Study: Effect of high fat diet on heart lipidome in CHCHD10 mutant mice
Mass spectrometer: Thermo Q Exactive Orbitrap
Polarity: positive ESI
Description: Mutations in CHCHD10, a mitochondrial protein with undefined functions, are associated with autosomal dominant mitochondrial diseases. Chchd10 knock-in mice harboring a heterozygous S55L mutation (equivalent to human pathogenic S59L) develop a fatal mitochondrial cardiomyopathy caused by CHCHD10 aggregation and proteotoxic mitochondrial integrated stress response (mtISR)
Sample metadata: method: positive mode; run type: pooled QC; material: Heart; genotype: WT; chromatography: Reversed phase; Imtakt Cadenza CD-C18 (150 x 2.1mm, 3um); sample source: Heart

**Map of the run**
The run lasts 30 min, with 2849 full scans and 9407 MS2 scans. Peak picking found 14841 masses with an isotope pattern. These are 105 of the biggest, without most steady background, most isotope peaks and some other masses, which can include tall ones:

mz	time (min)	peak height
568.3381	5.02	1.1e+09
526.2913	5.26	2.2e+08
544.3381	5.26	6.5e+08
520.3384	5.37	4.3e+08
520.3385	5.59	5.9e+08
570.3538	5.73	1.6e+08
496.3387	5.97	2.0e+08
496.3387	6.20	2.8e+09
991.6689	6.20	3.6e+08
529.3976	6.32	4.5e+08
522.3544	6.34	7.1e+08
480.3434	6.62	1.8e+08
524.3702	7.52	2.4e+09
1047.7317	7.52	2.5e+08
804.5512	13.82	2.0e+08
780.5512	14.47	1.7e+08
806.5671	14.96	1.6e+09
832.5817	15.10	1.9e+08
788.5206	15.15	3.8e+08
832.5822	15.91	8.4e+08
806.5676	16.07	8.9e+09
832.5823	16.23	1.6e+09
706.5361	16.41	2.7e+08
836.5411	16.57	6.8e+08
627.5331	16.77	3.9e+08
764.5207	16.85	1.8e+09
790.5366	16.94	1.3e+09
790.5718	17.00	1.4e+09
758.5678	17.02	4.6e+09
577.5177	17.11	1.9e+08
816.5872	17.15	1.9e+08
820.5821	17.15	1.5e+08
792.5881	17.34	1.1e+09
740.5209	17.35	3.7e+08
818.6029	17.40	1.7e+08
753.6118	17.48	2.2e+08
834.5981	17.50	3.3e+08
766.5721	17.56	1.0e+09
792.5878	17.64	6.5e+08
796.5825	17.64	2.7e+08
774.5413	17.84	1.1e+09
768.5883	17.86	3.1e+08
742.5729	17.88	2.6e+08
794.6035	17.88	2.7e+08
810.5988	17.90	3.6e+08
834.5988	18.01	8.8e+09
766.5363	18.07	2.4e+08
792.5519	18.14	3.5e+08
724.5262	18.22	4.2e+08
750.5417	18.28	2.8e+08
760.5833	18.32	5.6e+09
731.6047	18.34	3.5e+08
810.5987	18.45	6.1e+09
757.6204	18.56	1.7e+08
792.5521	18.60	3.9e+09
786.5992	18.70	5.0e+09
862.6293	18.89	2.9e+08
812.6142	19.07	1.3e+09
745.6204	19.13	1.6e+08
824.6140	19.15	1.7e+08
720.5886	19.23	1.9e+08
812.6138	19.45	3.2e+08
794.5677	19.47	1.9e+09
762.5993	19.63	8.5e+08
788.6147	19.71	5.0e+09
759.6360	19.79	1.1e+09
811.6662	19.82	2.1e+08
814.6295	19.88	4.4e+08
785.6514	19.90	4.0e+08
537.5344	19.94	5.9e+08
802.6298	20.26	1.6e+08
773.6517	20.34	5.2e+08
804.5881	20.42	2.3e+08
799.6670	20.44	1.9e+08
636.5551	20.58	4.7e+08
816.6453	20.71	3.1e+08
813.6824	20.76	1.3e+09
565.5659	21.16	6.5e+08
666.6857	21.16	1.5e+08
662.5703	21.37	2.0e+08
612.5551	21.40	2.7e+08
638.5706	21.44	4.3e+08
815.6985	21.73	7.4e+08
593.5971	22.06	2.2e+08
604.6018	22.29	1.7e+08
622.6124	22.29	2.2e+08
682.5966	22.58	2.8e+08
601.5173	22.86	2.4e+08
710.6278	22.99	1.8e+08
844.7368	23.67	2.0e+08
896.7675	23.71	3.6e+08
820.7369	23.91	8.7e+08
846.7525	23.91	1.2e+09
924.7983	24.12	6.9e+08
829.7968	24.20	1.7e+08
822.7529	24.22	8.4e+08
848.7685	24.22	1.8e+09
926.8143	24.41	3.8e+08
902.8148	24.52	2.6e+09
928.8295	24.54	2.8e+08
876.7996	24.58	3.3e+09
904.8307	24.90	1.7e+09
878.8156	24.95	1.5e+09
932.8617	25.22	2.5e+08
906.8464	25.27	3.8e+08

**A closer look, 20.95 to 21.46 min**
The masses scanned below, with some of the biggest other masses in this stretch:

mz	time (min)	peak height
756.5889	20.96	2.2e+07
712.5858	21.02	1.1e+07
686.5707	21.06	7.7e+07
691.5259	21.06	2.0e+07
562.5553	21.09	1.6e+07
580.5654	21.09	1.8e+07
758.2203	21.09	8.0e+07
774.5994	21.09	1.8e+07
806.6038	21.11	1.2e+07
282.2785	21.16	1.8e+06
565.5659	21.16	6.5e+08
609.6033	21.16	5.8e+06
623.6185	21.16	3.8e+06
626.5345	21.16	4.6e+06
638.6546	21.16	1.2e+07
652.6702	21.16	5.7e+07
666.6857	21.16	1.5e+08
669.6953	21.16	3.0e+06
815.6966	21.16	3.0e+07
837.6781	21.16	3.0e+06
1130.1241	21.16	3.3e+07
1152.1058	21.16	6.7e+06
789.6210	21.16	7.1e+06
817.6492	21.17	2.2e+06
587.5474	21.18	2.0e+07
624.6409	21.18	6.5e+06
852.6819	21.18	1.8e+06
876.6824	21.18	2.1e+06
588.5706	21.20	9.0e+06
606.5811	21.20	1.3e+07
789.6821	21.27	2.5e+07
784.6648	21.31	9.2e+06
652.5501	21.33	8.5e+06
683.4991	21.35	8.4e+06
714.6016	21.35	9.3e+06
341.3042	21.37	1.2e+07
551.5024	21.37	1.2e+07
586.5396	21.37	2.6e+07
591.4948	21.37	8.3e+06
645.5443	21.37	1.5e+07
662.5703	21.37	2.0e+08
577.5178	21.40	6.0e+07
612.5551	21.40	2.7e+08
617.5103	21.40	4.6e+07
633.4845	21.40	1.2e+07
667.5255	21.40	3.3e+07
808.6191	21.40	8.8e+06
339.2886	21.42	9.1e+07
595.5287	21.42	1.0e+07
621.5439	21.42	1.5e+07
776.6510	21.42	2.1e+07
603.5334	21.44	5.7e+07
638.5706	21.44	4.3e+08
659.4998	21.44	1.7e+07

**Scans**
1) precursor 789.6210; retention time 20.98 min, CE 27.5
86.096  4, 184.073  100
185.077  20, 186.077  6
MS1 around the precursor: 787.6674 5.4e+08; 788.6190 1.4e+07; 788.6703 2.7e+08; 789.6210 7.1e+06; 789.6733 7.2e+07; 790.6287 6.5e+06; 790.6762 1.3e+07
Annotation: Probably PC 36:1, C44H86NO8P, as [M+H]+. What was isolated is the M+1 isotope of that ion. The spectrum may be mixed.

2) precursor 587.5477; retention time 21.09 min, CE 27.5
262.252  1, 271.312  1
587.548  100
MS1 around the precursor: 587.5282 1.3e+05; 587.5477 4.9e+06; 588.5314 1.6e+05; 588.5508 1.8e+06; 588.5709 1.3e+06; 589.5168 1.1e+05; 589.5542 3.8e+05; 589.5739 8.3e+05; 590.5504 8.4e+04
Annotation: Composition C36H72N2NaO2+; not identified further. Another ion of the same compound would help confirm this.

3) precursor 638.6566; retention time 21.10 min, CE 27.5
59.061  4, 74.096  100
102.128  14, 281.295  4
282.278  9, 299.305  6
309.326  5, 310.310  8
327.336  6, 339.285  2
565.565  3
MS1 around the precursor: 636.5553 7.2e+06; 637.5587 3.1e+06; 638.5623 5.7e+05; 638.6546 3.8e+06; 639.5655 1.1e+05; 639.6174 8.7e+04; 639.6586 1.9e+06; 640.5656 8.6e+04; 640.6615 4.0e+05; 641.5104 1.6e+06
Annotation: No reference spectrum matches. Candidate ion formulas, none certain: C45H84N+, score 0.14. Fragments with one fitting formula: 102.128 C6H16N+, 74.096 C4H12N+.

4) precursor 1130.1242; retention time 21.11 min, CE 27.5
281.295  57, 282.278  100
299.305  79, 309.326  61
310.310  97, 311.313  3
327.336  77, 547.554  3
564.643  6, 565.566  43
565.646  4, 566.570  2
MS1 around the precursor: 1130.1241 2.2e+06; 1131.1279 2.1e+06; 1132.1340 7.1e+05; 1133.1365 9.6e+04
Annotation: Comes out with scan 2, and together they fit one molecule, C36H72N2O2, as [M+Na]+ there and [2M+H]+ here. That would make the ion C72H145N4O4+.
Peak assignments:
327.336: C20H43N2O+
310.310: C20H40NO+
309.326: C20H41N2+
299.305: C18H39N2O+
282.278: C18H36NO+
281.295: C18H37N2+

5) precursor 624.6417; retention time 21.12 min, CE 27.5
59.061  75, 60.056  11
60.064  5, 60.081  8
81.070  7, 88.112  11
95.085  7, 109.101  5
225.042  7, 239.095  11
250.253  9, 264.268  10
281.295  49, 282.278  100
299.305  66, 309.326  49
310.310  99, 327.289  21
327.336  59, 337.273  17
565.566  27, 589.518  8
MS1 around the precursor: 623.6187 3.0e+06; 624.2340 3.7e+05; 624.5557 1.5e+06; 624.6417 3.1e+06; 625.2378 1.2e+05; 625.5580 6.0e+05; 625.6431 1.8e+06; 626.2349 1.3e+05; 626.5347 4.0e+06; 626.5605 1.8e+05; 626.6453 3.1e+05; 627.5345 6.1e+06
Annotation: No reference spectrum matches. No formula scored well. Fragments with one fitting formula: 95.085 C7H11+, 88.112 C5H14N+, 81.070 C6H9+, 60.081 C3H10N+, 59.061 C2H7N2+.

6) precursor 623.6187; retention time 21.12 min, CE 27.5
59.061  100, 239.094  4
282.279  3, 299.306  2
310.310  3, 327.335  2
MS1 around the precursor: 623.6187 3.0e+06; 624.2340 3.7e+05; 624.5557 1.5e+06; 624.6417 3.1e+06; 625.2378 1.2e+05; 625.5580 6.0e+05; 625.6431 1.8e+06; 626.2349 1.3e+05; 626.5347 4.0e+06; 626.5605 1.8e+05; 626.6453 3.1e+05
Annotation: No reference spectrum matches. Candidate ion formulas, none certain: C38H79N4O2+, score 0.45. Fragments with one fitting formula: 59.061 C2H7N2+.

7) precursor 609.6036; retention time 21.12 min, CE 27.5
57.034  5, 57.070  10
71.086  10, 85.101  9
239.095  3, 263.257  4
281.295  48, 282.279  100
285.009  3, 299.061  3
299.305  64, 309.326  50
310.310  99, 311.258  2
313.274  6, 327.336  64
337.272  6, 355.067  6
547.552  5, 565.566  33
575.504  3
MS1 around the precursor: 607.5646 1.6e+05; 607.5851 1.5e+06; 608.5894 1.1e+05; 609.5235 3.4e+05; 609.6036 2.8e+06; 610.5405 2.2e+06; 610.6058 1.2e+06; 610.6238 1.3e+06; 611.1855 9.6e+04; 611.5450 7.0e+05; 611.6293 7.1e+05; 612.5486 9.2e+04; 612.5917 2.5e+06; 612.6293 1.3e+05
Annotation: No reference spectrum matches. Candidate ion formulas, none certain: C37H77N4O2+, score 0.22. Fragments with one fitting formula: 85.101 C6H13+, 71.086 C5H11+, 57.070 C4H9+.

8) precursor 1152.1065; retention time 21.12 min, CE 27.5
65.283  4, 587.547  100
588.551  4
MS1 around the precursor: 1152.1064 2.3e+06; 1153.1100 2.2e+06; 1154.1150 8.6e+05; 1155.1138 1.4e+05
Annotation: Appears at about the same time as scan 2, and together they fit one molecule, C36H72N2O2, as [M+Na]+ there and [2M+Na]+ here. That would make the ion C72H144N4NaO4+.

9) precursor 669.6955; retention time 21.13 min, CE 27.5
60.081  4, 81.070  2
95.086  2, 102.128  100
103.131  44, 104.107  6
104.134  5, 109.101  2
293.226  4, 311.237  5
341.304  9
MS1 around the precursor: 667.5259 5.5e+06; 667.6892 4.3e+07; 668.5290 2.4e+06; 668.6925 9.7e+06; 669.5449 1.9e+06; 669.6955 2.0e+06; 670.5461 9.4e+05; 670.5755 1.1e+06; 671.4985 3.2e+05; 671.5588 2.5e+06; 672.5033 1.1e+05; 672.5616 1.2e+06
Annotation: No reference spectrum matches. No formula scored well. Fragments with one fitting formula: 104.107 C5H14NO+, 102.128 C6H16N+.

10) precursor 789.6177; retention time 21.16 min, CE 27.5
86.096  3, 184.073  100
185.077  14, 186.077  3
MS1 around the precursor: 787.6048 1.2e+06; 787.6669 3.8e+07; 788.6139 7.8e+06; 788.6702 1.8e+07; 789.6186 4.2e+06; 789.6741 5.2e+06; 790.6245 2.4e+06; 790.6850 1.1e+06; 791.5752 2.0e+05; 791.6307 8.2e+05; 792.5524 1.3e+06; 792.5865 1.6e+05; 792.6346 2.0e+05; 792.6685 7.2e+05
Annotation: Lipid PC 36:1 (C44H86NO8P, [M+H]+); chains and positions are not fixed. What was isolated is the M+1 isotope of that ion. The spectrum may be mixed.

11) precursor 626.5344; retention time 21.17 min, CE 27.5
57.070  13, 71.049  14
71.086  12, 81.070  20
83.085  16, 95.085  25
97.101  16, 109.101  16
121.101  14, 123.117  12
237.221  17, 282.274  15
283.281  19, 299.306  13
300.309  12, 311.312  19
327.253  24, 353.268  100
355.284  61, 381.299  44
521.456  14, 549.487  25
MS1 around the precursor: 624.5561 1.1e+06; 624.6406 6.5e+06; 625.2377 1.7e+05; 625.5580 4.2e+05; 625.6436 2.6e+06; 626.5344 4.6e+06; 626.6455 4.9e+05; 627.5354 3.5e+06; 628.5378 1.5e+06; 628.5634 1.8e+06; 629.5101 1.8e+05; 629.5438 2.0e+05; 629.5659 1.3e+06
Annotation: Tentative composition C37H72NO6+.
Peak assignments:
549.487: C35H65O4+ (C2H7NO2 lost)
521.456: C33H61O4+
381.299: C23H41O4+
355.284: C21H39O4+
353.268: C21H37O4+
327.253: C19H35O4+
237.221: C16H29O+
123.117: C9H15+
121.101: C9H13+
109.101: C8H13+
97.101: C7H13+
95.085: C7H11+
83.085: C6H11+
81.070: C6H9+
71.086: C5H11+
71.049: C4H7O+
57.070: C4H9+

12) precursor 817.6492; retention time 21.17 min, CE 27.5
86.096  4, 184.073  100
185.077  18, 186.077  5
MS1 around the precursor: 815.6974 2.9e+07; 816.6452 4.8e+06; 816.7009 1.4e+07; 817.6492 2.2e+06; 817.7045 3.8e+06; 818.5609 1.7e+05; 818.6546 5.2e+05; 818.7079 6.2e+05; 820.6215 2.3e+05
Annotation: Lipid PC 38:1 (C46H90NO8P, [M+H]+); chains and positions are not fixed. What was isolated is the M+1 isotope of that ion. The spectrum may be mixed.

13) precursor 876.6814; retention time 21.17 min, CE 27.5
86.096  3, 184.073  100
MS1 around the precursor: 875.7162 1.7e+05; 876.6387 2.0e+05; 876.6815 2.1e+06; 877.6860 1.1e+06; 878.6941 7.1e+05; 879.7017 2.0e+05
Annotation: Lipid: PC O-44:6 (C52H94NO7P, [M+H]+).

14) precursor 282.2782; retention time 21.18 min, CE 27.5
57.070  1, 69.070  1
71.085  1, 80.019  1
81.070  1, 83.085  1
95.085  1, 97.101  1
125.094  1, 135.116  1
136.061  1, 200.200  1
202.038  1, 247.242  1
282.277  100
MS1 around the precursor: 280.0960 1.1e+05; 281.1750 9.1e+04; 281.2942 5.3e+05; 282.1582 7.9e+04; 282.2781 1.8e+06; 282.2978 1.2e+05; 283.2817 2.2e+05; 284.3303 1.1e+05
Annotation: Composition C18H36NO+; not identified further. Class: Fatty Acyls. Possibly formed in the source.
Peak assignments:
282.277: C18H36NO+ precursor
247.242: C18H31+ (H2O + NH3 lost)
200.200: C12H26NO+ (C6H10 lost)
135.116: C10H15+
97.101: C7H13+
95.085: C7H11+
83.085: C6H11+
81.070: C6H9+
71.085: C5H11+
69.070: C5H9+
57.070: C4H9+

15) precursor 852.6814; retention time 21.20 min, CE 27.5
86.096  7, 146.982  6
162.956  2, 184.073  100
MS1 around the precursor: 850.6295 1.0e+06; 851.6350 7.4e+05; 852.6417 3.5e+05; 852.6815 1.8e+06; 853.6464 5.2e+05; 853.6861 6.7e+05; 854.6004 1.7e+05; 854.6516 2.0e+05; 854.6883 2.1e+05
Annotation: C50H95NO7P+; most likely C50H94NO7P as [M+H]+. No structure assigned.
Peak assignments:
86.096: C5H12N+

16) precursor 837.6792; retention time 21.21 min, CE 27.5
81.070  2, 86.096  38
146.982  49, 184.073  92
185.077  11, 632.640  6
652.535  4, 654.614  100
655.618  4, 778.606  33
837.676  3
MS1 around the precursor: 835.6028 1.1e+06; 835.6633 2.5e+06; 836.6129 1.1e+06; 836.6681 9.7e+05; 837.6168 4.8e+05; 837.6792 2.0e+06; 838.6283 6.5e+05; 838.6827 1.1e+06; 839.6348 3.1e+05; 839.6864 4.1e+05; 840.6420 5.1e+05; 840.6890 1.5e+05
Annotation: Composition C47H95N2NaO6P+; not identified further. Class: Sphingolipids.
Peak assignments:
837.676: C47H95N2NaO6P+ precursor
778.606: C44H86NNaO6P+ (C3H9N lost)
654.614: C42H81NNaO2+
146.982: C2H5NaO4P+
86.096: C5H12N+

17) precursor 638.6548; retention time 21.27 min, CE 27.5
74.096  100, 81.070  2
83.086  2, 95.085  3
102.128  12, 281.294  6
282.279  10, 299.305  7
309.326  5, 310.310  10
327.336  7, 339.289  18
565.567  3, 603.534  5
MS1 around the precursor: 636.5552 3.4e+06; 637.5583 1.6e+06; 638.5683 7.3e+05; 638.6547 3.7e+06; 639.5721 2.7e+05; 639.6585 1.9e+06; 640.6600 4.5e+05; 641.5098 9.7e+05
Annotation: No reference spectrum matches. Candidate ion formulas, none certain: C40H84N3O2+, score 0.18. Fragments with one fitting formula: 102.128 C6H16N+, 74.096 C4H12N+.

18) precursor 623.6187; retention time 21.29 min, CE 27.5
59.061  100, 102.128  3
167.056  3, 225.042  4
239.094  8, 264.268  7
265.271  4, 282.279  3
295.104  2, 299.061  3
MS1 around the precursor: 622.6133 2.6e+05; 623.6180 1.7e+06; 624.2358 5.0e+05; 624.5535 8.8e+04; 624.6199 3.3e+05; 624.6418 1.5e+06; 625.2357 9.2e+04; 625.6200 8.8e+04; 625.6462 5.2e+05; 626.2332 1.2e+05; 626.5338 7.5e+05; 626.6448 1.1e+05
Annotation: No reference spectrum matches. Candidate ion formulas, none certain: C38H79N4O2+, score 0.44. Fragments with one fitting formula: 59.061 C2H7N2+.

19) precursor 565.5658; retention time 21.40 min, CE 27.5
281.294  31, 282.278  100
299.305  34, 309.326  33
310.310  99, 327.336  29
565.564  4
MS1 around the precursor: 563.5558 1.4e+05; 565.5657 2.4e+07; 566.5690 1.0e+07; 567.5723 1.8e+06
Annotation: This mass peaks at the same time as that of scan 2, and together they fit one molecule, C36H72N2O2, as [M+Na]+ there and [M+H]+ here. [M+H]+ of C36H72N2O2; probably N-[2-(hexadecanoylamino)ethyl]octadecanamide, CCCCCCCCCCCCCCCCCC(=O)NCCNC(=O)CCCCCCCCCCCCCCC or a near isomer. Class: Fatty Acyls.
Peak assignments:
565.564: C36H73N2O2+ precursor
327.336: C20H43N2O+
310.310: C20H40NO+
309.326: C20H41N2+
299.305: C18H39N2O+
282.278: C18H36NO+
281.294: C18H37N2+

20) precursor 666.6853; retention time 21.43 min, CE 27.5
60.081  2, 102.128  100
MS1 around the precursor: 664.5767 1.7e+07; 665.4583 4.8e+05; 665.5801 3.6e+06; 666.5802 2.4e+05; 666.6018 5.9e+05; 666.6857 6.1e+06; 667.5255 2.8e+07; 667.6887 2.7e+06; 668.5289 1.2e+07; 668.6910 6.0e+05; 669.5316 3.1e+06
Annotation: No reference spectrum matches. Candidate ion formulas, none certain: C42H88N3O2+, score 0.23. Fragments with one fitting formula: 102.128 C6H16N+.

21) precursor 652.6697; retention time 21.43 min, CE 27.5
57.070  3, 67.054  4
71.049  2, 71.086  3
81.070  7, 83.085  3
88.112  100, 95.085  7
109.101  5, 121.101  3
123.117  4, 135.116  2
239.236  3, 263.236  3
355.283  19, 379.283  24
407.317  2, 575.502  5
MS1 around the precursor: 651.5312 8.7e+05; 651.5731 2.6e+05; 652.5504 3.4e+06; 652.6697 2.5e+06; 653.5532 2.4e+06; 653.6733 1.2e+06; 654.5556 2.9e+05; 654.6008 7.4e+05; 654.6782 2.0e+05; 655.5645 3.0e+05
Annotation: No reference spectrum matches. Candidate ion formulas, none certain: C41H86N3O2+, score 0.09. Fragments with one fitting formula: 109.101 C8H13+, 95.085 C7H11+, 88.112 C5H14N+, 81.070 C6H9+. The spectrum may be mixed.

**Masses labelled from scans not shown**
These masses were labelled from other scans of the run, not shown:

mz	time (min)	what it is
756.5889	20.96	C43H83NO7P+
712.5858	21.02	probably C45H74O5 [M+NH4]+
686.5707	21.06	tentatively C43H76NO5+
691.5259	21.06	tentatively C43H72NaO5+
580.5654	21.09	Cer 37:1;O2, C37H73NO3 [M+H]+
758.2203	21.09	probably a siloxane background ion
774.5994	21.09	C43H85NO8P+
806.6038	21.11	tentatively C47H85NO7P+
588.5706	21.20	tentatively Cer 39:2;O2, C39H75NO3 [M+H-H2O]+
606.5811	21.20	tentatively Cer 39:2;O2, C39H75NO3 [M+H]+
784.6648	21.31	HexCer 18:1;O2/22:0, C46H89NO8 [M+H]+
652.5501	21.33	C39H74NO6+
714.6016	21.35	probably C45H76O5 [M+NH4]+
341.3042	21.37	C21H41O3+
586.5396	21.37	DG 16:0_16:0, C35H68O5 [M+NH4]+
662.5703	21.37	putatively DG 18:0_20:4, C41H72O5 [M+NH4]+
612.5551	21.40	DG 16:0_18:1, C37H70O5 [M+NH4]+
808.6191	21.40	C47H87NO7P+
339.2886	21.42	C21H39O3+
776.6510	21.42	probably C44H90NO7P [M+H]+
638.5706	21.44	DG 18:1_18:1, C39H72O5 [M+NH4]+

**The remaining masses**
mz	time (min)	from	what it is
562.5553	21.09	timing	probably [M+H-H2O]+ of the molecule that gives 580.5654 (Cer 37:1;O2)
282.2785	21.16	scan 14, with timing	C18H36NO+, probably an in-source fragment of the molecule that gives 565.5659 (likely N-[2-(hexadecanoylamino)ethyl]octadecanamide or an isomer), usually a lab contaminant
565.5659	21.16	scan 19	likely N-[2-(hexadecanoylamino)ethyl]octadecanamide or an isomer, C36H72N2O2 [M+H]+, usually a lab contaminant
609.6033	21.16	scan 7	unknown
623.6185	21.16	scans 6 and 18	unknown
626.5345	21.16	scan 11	tentatively C37H72NO6+
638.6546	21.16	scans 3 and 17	unknown
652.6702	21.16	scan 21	unknown
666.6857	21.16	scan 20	unknown
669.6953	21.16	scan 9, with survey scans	probably an isotope peak of 666.6857
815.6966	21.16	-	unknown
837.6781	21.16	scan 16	C47H95N2NaO6P+
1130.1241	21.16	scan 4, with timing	probably [2M+H]+ of the molecule that gives 565.5659 (likely N-[2-(hexadecanoylamino)ethyl]octadecanamide or an isomer), usually a lab contaminant
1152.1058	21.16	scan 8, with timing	probably [2M+Na]+ of the molecule that gives 565.5659 (likely N-[2-(hexadecanoylamino)ethyl]octadecanamide or an isomer), usually a lab contaminant
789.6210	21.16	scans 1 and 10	perhaps an isotope peak of C44H87NO8P+
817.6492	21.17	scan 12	perhaps an isotope peak of C46H91NO8P+
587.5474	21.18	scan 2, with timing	probably [M+Na]+ of the molecule that gives 565.5659 (likely N-[2-(hexadecanoylamino)ethyl]octadecanamide or an isomer), usually a lab contaminant
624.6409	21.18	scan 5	unknown
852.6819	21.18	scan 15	probably C50H94NO7P [M+H]+
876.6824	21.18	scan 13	PC O-44:6, C52H94NO7P [M+H]+
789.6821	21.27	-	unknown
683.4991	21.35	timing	probably [M+K]+ of the molecule that gives 662.5703 (putatively DG 18:0_20:4)
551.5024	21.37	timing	probably [M+H-H2O]+ of the molecule that gives 586.5396 (DG 16:0_16:0)
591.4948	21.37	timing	probably [M+Na]+ of the molecule that gives 586.5396 (DG 16:0_16:0)
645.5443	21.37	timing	probably [M+H]+ of the molecule that gives 662.5703 (putatively DG 18:0_20:4)
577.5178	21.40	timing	probably [M+H-H2O]+ of the molecule that gives 612.5551 (DG 16:0_18:1)
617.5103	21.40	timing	probably [M+Na]+ of the molecule that gives 612.5551 (DG 16:0_18:1)
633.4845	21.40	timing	probably [M+K]+ of the molecule that gives 612.5551 (DG 16:0_18:1)
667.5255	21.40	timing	probably [M+Na]+ of the molecule that gives 662.5703 (putatively DG 18:0_20:4)
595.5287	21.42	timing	probably [M+H]+ of the molecule that gives 612.5551 (DG 16:0_18:1)
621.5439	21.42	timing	probably [M+H]+ of the molecule that gives 638.5706 (DG 18:1_18:1)
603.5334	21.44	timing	probably [M+H-H2O]+ of the molecule that gives 638.5706 (DG 18:1_18:1)
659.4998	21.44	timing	probably [M+K]+ of the molecule that gives 638.5706 (DG 18:1_18:1)

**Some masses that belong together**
- At 21.09 min, 2 masses probably come from one molecule, Cer 37:1;O2 (C37H73NO3): 580.5654 [M+H]+ and 562.5553 [M+H-H2O]+.
- At 21.16 min, 5 masses probably come from one molecule, likely N-[2-(hexadecanoylamino)ethyl]octadecanamide or an isomer (C36H72N2O2), usually a lab contaminant: 565.5659 [M+H]+, 587.5474 [M+Na]+, 1130.1241 [2M+H]+, 1152.1058 [2M+Na]+ and 282.2785 fragment.
- At 21.37 min, 4 masses probably come from one molecule, putatively DG 18:0_20:4 (C41H72O5): 662.5703 [M+NH4]+, 645.5443 [M+H]+, 667.5255 [M+Na]+ and 683.4991 [M+K]+.
- At 21.37 min, 3 masses probably come from one molecule, DG 16:0_16:0 (C35H68O5): 586.5396 [M+NH4]+, 591.4948 [M+Na]+ and 551.5024 [M+H-H2O]+.
- At 21.40 min, 5 masses probably come from one molecule, DG 16:0_18:1 (C37H70O5): 612.5551 [M+NH4]+, 595.5287 [M+H]+, 617.5103 [M+Na]+, 633.4845 [M+K]+ and 577.5178 [M+H-H2O]+.
- At 21.44 min, 4 masses probably come from one molecule, DG 18:1_18:1 (C39H72O5): 638.5706 [M+NH4]+, 621.5439 [M+H]+, 659.4998 [M+K]+ and 603.5334 [M+H-H2O]+.